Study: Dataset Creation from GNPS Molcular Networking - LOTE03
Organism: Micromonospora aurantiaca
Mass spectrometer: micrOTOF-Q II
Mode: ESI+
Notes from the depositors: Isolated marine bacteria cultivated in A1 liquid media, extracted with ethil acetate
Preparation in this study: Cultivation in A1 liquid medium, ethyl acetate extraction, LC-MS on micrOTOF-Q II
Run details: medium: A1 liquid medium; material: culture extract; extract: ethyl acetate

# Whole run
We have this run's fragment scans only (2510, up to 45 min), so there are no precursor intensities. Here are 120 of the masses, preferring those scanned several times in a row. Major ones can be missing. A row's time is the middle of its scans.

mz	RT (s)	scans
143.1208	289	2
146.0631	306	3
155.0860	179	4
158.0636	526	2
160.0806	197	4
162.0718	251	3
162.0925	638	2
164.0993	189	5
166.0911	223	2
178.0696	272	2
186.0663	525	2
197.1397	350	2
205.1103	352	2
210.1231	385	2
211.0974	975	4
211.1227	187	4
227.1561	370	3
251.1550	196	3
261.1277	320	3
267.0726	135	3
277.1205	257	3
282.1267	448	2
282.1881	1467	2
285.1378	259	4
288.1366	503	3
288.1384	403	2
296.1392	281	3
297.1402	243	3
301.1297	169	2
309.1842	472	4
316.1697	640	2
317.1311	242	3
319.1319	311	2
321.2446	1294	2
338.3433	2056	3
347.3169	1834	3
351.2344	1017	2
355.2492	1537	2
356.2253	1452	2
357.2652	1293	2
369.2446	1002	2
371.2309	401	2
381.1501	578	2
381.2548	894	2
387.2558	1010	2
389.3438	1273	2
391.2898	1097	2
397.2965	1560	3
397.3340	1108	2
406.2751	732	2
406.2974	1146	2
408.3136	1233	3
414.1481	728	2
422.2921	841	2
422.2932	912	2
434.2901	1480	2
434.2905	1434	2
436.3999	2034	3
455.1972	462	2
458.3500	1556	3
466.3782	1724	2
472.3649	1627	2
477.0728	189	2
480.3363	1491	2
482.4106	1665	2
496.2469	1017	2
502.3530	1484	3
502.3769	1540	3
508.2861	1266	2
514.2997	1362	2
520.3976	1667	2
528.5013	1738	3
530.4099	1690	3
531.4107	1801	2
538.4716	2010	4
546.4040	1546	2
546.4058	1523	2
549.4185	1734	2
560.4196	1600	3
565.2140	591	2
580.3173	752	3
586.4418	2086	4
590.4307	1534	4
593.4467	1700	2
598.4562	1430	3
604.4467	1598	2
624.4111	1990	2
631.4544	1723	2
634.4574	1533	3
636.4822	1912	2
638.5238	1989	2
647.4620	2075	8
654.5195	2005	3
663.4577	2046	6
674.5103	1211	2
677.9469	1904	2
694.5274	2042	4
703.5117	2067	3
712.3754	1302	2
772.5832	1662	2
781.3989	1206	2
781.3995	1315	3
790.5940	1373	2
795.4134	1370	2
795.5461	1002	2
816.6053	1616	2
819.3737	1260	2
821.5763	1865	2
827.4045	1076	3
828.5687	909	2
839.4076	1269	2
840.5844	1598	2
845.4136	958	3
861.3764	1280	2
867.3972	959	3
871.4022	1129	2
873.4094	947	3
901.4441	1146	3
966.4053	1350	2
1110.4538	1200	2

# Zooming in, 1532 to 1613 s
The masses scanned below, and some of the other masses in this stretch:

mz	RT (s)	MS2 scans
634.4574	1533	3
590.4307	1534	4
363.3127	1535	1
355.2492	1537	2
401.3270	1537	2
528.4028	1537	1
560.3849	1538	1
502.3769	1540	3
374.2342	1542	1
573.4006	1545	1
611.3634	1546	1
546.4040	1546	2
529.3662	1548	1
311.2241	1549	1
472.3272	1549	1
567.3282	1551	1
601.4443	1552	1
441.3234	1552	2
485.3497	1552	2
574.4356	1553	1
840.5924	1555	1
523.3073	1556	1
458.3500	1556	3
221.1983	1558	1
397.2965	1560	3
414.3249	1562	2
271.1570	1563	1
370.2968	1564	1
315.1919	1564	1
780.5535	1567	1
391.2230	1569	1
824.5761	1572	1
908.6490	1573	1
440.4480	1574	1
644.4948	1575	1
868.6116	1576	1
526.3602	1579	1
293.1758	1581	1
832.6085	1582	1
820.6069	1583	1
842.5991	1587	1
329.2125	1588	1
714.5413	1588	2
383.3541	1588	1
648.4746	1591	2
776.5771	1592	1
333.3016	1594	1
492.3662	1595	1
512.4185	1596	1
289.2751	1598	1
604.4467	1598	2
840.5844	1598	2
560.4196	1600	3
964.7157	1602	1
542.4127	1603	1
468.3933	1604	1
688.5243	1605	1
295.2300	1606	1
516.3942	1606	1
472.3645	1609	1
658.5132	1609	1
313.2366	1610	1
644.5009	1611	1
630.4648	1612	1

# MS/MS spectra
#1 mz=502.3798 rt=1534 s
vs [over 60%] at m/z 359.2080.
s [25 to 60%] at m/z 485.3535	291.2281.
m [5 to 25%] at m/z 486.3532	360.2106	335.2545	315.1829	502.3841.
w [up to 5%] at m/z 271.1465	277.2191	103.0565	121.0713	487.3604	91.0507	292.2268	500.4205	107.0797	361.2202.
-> C27H52NO7+; most likely C27H48O7 as [M+NH4]+. No structure assigned. This scan alone may not settle the call.
Annotated peaks:
  485.3535: C27H49O7+ loss of NH3
  359.2080: C18H31O7+
  315.1829: C16H27O6+
Structure candidates for C27H48O7 [M+NH4]+, most likely first:
  CCCCCCC(C)(C)c1ccc(OCCOCCOCCOCCOCCOCCO)cc1, p=0.13
  CCCCCCCCCc1ccc(OCCOCCOCCOCCOCCOCCO)cc1, p=0.03
  something else, p=0.84

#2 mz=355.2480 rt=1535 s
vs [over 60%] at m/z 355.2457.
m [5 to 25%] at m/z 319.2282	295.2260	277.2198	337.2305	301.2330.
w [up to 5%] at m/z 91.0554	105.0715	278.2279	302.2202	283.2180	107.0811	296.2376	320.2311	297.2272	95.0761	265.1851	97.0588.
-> Tentative composition C20H35O5+.
Annotated peaks:
  355.2457: C20H35O5+ (precursor)
  319.2282: C20H31O3+ loss of 2 H2O
  295.2260: C18H31O3+ loss of C2H4O2
  277.2198: C18H29O2+ loss of C2H6O3
  105.0715: C8H9+
  91.0554: C7H7+

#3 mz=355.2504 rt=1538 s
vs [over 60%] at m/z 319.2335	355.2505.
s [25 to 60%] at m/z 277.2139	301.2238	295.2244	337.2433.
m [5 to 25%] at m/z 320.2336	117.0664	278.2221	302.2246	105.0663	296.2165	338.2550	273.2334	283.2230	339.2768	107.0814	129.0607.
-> C20H35O5+; most likely C20H34O5 as [M+H]+. No structure assigned.

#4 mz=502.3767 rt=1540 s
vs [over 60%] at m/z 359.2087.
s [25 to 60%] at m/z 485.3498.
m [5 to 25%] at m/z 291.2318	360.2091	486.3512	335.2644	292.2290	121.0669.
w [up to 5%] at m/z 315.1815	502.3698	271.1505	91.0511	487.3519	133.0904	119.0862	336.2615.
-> C27H52NO7+; most likely C27H48O7 as [M+NH4]+. No structure assigned.
Annotated peaks:
  502.3698: C27H52NO7+ (precursor)
  485.3498: C27H49O7+ loss of NH3
  359.2087: C18H31O7+
  315.1815: C16H27O6+
Structure candidates for C27H48O7 [M+NH4]+, most likely first:
  CCCCCCC(C)(C)c1ccc(OCCOCCOCCOCCOCCOCCO)cc1, p=0.16
  CCCCCCCCCc1ccc(OCCOCCOCCOCCOCCOCCO)cc1, p=0.04
  something else, p=0.80

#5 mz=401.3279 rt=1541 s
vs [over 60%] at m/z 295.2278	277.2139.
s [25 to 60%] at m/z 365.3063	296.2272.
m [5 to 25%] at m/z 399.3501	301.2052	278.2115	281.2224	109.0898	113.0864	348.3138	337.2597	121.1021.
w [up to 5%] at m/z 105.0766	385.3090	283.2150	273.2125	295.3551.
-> Precursor loses 2 H2O to 365.3063. Fragments with one fitting formula: 121.1021 C9H13+.

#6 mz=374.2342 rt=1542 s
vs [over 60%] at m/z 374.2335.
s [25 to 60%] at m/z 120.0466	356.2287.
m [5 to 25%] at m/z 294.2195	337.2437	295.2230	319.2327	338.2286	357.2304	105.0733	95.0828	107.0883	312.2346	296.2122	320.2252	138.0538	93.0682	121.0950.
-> Tentative composition C22H32NO4+.

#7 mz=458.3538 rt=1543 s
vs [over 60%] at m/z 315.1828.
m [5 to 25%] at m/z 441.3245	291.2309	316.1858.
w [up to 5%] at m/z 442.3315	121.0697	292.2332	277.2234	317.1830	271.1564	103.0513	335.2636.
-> C25H48NO6+; most likely C25H44O6 as [M+NH4]+. No structure assigned.
Annotated peaks:
  441.3245: C25H45O6+ loss of NH3
  315.1828: C16H27O6+
Structure candidates for C25H44O6 [M+NH4]+, most likely first:
  CCCCCCC(C)(C)c1ccc(OCCOCCOCCOCCOCCO)cc1, p=0.26
  CCCCCCCCCc1ccc(OCCOCCOCCOCCOCCO)cc1, p=0.11
  CCCCCC(C)(CC)c1ccc(OCCOCCOCCOCCOCCO)cc1, p=0.04
  something else, p=0.59

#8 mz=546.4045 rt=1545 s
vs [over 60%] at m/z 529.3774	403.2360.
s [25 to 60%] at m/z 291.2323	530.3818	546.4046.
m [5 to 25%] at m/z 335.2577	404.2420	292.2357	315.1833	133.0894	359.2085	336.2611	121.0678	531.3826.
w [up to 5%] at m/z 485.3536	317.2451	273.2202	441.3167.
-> C29H56NO8+; most likely C29H52O8 as [M+NH4]+. No structure assigned. Class: Benzene and substituted derivatives.
Annotated peaks:
  546.4046: C29H56NO8+ (precursor)
  529.3774: C29H53O8+ loss of NH3
  403.2360: C20H35O8+
  359.2085: C18H31O7+
  315.1833: C16H27O6+
  291.2323: C19H31O2+
Structure candidates for C29H52O8 [M+NH4]+, most likely first:
  CCCCCCC(C)(C)c1ccc(OCCOCCOCCOCCOCCOCCOCCO)cc1, p=0.08
  CCCCCCCCCc1ccc(OCCOCCOCCOCCOCCOCCOCCO)cc1, p=0.05
  something else, p=0.87

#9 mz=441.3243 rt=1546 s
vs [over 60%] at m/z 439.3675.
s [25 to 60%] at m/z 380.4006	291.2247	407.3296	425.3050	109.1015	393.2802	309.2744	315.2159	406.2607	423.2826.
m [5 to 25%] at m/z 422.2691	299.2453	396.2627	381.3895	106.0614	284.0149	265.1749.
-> Elutes with scan 7, and the two masses fit one molecule, C25H44O6, as [M+NH4]+ there and [M+H]+ here. The ion is then C25H45O6+.

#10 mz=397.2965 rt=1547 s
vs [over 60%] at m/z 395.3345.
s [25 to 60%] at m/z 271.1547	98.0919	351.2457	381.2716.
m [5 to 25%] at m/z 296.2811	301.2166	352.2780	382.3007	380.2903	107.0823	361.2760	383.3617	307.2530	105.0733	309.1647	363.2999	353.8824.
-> Precursor loses 2 H2O to 361.2760.

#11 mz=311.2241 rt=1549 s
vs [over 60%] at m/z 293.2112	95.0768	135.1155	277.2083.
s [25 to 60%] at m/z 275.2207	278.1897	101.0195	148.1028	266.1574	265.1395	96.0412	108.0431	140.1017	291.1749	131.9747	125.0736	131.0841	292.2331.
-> Precursor loses H2O to 293.2112.

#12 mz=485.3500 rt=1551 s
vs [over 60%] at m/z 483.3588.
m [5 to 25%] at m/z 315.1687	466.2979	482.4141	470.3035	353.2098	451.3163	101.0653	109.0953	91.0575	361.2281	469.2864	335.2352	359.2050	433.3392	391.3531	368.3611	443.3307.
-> Tentative composition C27H49O7+. Another ion of the same compound would help confirm this. Some main peaks are unassigned, so the spectrum may be mixed.

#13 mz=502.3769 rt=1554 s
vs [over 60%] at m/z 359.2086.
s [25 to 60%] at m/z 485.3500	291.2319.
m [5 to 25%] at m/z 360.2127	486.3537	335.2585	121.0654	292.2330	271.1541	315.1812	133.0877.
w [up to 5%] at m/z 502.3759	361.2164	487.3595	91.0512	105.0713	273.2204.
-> C27H52NO7+; most likely C27H48O7 as [M+NH4]+. No structure assigned.
Annotated peaks:
  502.3759: C27H52NO7+ (precursor)
  485.3500: C27H49O7+ loss of NH3
  359.2086: C18H31O7+
  315.1812: C16H27O6+
  271.1541: C14H23O5+
  121.0654: C8H9O+
Structure candidates for C27H48O7 [M+NH4]+, most likely first:
  CCCCCCC(C)(C)c1ccc(OCCOCCOCCOCCOCCOCCO)cc1, p=0.16
  CCCCCCCCCc1ccc(OCCOCCOCCOCCOCCOCCO)cc1, p=0.04
  something else, p=0.80

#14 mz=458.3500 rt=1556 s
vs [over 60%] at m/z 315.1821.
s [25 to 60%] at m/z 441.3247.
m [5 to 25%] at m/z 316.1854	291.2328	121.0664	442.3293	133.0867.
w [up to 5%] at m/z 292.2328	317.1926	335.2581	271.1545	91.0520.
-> C25H48NO6+; most likely C25H44O6 as [M+NH4]+. No structure assigned.
Annotated peaks:
  441.3247: C25H45O6+ loss of NH3
  315.1821: C16H27O6+
  121.0664: C8H9O+
Structure candidates for C25H44O6 [M+NH4]+, most likely first:
  CCCCCCC(C)(C)c1ccc(OCCOCCOCCOCCOCCO)cc1, p=0.26
  CCCCCCCCCc1ccc(OCCOCCOCCOCCOCCO)cc1, p=0.11
  CCCCCC(C)(CC)c1ccc(OCCOCCOCCOCCOCCO)cc1, p=0.04
  something else, p=0.59

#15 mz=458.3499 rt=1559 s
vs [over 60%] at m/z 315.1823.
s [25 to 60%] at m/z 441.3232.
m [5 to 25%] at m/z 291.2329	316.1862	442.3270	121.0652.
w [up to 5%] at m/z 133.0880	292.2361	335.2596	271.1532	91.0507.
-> C25H48NO6+; most likely C25H44O6 as [M+NH4]+. No structure assigned.
Annotated peaks:
  441.3232: C25H45O6+ loss of NH3
  315.1823: C16H27O6+
  121.0652: C8H9O+
Structure candidates for C25H44O6 [M+NH4]+, most likely first:
  CCCCCCC(C)(C)c1ccc(OCCOCCOCCOCCOCCO)cc1, p=0.26
  CCCCCCCCCc1ccc(OCCOCCOCCOCCOCCO)cc1, p=0.11
  CCCCCC(C)(CC)c1ccc(OCCOCCOCCOCCOCCO)cc1, p=0.04
  something else, p=0.59

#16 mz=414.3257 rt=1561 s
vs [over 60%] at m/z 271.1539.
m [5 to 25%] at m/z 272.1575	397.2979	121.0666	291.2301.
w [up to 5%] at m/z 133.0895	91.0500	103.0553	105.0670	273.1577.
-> Tentatively CCCCCCC(C)(C)c1ccc(OCCOCCOCCOCCO)cc1 or a related isomer (C23H40O5, [M+NH4]+).
Annotated peaks:
  397.2979: C23H41O5+ loss of NH3
  271.1539: C14H23O5+
  121.0666: C8H9O+
Structure candidates for C23H40O5 [M+NH4]+, most likely first:
  CCCCCCC(C)(C)c1ccc(OCCOCCOCCOCCO)cc1, p=0.41
  something else, p=0.59

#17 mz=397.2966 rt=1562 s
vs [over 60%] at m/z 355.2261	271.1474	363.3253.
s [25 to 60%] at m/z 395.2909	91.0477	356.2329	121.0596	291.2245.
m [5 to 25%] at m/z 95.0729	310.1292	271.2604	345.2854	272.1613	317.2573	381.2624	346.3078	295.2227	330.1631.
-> Elutes with scan 16, and together they fit one molecule, C23H40O5, as [M+NH4]+ there and [M+H]+ here. That would make the ion C23H41O5+.

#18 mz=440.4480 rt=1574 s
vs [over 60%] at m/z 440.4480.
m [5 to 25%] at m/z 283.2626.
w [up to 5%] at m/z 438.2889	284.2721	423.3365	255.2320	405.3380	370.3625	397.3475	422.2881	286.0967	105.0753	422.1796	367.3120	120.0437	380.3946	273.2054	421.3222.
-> Tentative composition C28H58NO2+.
Annotated peaks:
  440.4480: C28H58NO2+ (precursor)
  283.2626: C18H35O2+
  255.2320: C16H31O2+
Structure candidates for C28H54O2 [M+NH4]+, most likely first:
  8-methylnonyl (Z)-octadec-9-enoate, CCCCCCCCC=CCCCCCCCC(=O)OCCCCCCCC(C)C, p=0.10
  1-O-decyl-(9Z)-octadecenoate, CCCCCCCCC=CCCCCCCCC(=O)OCCCCCCCCCC, p=0.05
  something else, p=0.85

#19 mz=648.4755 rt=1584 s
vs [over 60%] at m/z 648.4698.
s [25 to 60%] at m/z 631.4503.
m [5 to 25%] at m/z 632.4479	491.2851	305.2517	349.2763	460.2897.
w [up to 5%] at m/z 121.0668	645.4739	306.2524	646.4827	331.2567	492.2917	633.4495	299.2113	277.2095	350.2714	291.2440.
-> Tentative composition C34H66NO10+. This scan alone may not settle the call.

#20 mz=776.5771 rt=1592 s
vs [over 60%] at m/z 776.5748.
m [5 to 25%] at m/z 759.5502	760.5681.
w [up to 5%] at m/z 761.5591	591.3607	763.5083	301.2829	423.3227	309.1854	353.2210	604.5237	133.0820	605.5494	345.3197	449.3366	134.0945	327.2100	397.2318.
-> Tentative composition C38H82NO14+. The call may need more than this one scan.
Annotated peaks:
  776.5748: C38H82NO14+ (precursor)
  759.5502: C38H79O14+ loss of NH3
  591.3607: C26H55O14+
  423.3227: C29H43O2+
  345.3197: C24H41O+
  327.2100: C25H27+
  309.1854: C21H25O2+
Structure candidates for C38H78O14 [M+NH4]+, most likely first:
  CCCCCCCCCCCCOCCOCCOCCOCCOCCOCCOCCOCCOCCOCCOCCOCCOCCO, p=0.20
  something else, p=0.80

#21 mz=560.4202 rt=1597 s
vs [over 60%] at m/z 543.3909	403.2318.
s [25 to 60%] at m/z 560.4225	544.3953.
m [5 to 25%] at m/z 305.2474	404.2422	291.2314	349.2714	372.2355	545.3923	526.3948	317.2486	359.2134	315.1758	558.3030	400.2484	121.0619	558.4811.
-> C30H58NO8+; most likely C30H54O8 as [M+NH4]+. No structure assigned.
Annotated peaks:
  560.4225: C30H58NO8+ (precursor)
  543.3909: C30H55O8+ loss of NH3
  403.2318: C20H35O8+
  372.2355: C19H34NO6+
  305.2474: C20H33O2+
  291.2314: C19H31O2+

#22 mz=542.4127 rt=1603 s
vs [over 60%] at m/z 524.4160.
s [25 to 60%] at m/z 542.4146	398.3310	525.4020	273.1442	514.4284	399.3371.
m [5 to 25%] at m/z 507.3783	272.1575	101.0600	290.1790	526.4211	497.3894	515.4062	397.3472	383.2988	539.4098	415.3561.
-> Precursor loses H2O + NH3 to 507.3783, CH3NO to 497.3894.

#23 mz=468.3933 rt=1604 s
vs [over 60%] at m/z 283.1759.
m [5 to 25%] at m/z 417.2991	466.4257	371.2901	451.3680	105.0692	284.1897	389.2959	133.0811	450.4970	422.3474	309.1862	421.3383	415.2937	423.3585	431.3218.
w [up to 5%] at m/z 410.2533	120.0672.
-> Tentative composition C24H54NO7+.
Annotated peaks:
  451.3680: C24H51O7+ loss of NH3
  422.3474: C22H48NO6+ loss of C2H6O
  283.1759: C12H27O7+
  105.0692: C8H9+
Structure candidates for C24H50O7 [M+NH4]+, most likely first:
  Hexaethylene glycol monododecyl ether, CCCCCCCCCCCCOCCOCCOCCOCCOCCOCCO, p=0.44
  something else, p=0.56

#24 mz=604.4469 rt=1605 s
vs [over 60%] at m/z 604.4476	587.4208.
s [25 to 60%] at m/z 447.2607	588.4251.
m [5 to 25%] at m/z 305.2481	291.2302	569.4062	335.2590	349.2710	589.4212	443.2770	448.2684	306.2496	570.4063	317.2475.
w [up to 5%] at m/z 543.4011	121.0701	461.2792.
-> Tentative composition C32H62NO9+.
Annotated peaks:
  604.4476: C32H62NO9+ (precursor)
  587.4208: C32H59O9+ loss of NH3
  570.4063: C31H56NO8+
  569.4062: C32H57O8+ loss of H2O + NH3
  461.2792: C23H41O9+
  447.2607: C22H39O9+
  317.2475: C21H33O2+
  305.2481: C20H33O2+
  291.2302: C19H31O2+
Structure candidates for C32H58O9 [M+NH4]+, most likely first:
  CCCCCCCCCCc1ccc(OCCOCCOCCOCCOCCOCCOCCOCCO)cc1 (in silico), p=0.16
  something else, p=0.84

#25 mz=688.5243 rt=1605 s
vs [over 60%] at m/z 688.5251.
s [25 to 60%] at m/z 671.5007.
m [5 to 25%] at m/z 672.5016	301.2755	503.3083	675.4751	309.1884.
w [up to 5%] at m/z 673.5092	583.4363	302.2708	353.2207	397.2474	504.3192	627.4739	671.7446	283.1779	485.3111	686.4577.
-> C34H74NO12+; most likely C34H70O12 as [M+NH4]+. No structure assigned.
Annotated peaks:
  688.5251: C34H74NO12+ (precursor)
  671.5007: C34H71O12+ loss of NH3
  583.4363: C30H63O10+
  503.3083: C22H47O12+
  302.2708: C17H36NO3+
  301.2755: C18H37O3+
Structure candidates for C34H70O12 [M+NH4]+, most likely first:
  CCCCCCCCCCCCOCCOCCOCCOCCOCCOCCOCCOCCOCCOCCOCCO, p=0.49
  something else, p=0.51

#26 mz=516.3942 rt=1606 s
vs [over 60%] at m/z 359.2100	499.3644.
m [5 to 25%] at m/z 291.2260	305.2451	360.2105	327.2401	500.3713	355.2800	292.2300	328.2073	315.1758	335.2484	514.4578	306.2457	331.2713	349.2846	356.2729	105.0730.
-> C28H54NO7+; most likely C28H50O7 as [M+NH4]+. No structure assigned. This scan alone may not settle the call.
Annotated peaks:
  499.3644: C28H51O7+ loss of NH3
  359.2100: C18H31O7+
Structure candidates for C28H50O7 [M+NH4]+, most likely first:
  CCCCCCCCCCc1ccc(OCCOCCOCCOCCOCCOCCO)cc1, p=0.15
  something else, p=0.85

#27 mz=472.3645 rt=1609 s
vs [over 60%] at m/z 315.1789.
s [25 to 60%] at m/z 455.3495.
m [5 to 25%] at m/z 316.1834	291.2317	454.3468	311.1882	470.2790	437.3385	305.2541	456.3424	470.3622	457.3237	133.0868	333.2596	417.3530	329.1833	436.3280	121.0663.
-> C26H50NO6+; most likely C26H46O6 as [M+NH4]+. No structure assigned. This scan alone may not settle the call.
Annotated peaks:
  315.1789: C16H27O6+
  121.0663: C8H9O+

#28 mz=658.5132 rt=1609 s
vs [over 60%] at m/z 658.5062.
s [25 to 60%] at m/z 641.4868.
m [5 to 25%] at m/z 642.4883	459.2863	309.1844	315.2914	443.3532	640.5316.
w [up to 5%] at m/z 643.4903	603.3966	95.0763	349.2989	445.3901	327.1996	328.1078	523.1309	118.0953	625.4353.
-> Tentative composition C33H72NO11+. The call may need more than this one scan.

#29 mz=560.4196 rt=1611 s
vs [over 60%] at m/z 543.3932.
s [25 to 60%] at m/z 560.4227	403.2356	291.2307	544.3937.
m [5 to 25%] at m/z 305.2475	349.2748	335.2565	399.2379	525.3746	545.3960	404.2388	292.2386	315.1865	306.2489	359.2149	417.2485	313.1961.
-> C30H58NO8+; most likely C30H54O8 as [M+NH4]+. No structure assigned.
Annotated peaks:
  560.4227: C30H58NO8+ (precursor)
  543.3932: C30H55O8+ loss of NH3
  525.3746: C30H53O7+ loss of H2O + NH3
  417.2485: C21H37O8+
  403.2356: C20H35O8+
  305.2475: C20H33O2+
  291.2307: C19H31O2+

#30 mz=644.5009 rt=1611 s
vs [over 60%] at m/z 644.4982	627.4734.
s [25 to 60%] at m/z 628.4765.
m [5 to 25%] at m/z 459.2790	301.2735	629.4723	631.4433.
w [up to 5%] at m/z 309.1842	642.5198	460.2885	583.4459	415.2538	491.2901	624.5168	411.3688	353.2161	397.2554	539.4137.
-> C32H70NO11+; most likely C32H66O11 as [M+NH4]+. No structure assigned.
Annotated peaks:
  644.4982: C32H70NO11+ (precursor)
  627.4734: C32H67O11+ loss of NH3
  583.4459: C30H63O10+ loss of C2H7NO
  459.2790: C20H43O11+
  415.2538: C18H39O10+
  309.1842: C21H25O2+
  301.2735: C18H37O3+
Structure candidates for C32H66O11 [M+NH4]+, most likely first:
  CCCCCCCCCCCCOCCOCCOCCOCCOCCOCCOCCOCCOCCOCCO, p=0.49
  something else, p=0.51

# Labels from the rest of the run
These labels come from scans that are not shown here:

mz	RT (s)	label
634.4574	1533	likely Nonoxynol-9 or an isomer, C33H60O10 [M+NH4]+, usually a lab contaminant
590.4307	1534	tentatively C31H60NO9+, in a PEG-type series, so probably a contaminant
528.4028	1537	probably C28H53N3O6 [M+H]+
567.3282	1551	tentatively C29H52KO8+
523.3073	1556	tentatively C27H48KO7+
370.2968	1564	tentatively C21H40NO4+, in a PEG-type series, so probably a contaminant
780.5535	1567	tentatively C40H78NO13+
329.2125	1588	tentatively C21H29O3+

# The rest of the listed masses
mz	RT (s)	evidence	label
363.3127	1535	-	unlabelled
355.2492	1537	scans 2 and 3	probably C20H34O5 [M+H]+
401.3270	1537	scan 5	unlabelled
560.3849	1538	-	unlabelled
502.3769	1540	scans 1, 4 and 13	probably C27H48O7 [M+NH4]+, in a PEG-type series, so probably a contaminant
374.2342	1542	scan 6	tentatively C22H32NO4+
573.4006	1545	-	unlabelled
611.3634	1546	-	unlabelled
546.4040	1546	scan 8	probably C29H52O8 [M+NH4]+, in a PEG-type series, so probably a contaminant
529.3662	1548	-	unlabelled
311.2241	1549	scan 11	unlabelled
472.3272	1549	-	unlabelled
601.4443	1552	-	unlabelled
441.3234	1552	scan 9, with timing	probably [M+H]+ of the molecule that gives 458.3500 (C25H44O6), in a PEG-type series, so probably a contaminant
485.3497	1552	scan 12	tentatively C27H49O7+ (the spectrum may be mixed)
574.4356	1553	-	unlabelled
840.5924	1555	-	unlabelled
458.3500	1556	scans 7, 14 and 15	probably C25H44O6 [M+NH4]+, in a PEG-type series, so probably a contaminant
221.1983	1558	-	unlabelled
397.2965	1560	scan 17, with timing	probably [M+H]+ of the molecule that gives 414.3249 (tentatively CCCCCCC(C)(C)c1ccc(OCCOCCOCCOCCO)cc1 or an isomer), usually a lab contaminant
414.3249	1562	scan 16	tentatively CCCCCCC(C)(C)c1ccc(OCCOCCOCCOCCO)cc1 or an isomer, C23H40O5 [M+NH4]+, usually a lab contaminant
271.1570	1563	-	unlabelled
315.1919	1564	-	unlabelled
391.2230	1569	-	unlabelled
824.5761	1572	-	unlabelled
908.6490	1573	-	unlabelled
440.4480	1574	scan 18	tentatively C28H58NO2+
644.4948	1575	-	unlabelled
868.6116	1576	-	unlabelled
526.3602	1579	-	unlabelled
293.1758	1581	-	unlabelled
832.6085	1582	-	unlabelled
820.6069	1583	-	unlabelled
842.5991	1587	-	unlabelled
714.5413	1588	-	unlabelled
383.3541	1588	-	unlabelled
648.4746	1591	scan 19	tentatively C34H66NO10+, in a PEG-type series, so probably a contaminant
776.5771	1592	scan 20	tentatively C38H82NO14+
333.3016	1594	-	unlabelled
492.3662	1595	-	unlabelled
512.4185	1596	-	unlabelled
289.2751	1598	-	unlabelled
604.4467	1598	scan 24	tentatively C32H62NO9+, in a PEG-type series, so probably a contaminant
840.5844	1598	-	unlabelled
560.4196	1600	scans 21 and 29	probably C30H54O8 [M+NH4]+, in a PEG-type series, so probably a contaminant
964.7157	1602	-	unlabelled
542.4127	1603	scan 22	unlabelled
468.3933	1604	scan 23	tentatively C24H54NO7+
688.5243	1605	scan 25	probably C34H70O12 [M+NH4]+
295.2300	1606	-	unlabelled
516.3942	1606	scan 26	probably C28H50O7 [M+NH4]+
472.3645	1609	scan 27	probably C26H46O6 [M+NH4]+, in a PEG-type series, so probably a contaminant
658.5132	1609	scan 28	tentatively C33H72NO11+
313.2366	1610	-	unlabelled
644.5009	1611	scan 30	probably C32H66O11 [M+NH4]+
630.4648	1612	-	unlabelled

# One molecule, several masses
- At 1556 s, 2 masses probably come from one molecule, C25H44O6, in a PEG-type series, so probably a contaminant: 458.3500 [M+NH4]+ and 441.3234 [M+H]+.
- At 1562 s, 2 masses probably come from one molecule, tentatively CCCCCCC(C)(C)c1ccc(OCCOCCOCCOCCO)cc1 or an isomer (C23H40O5), usually a lab contaminant: 414.3249 [M+NH4]+ and 397.2965 [M+H]+.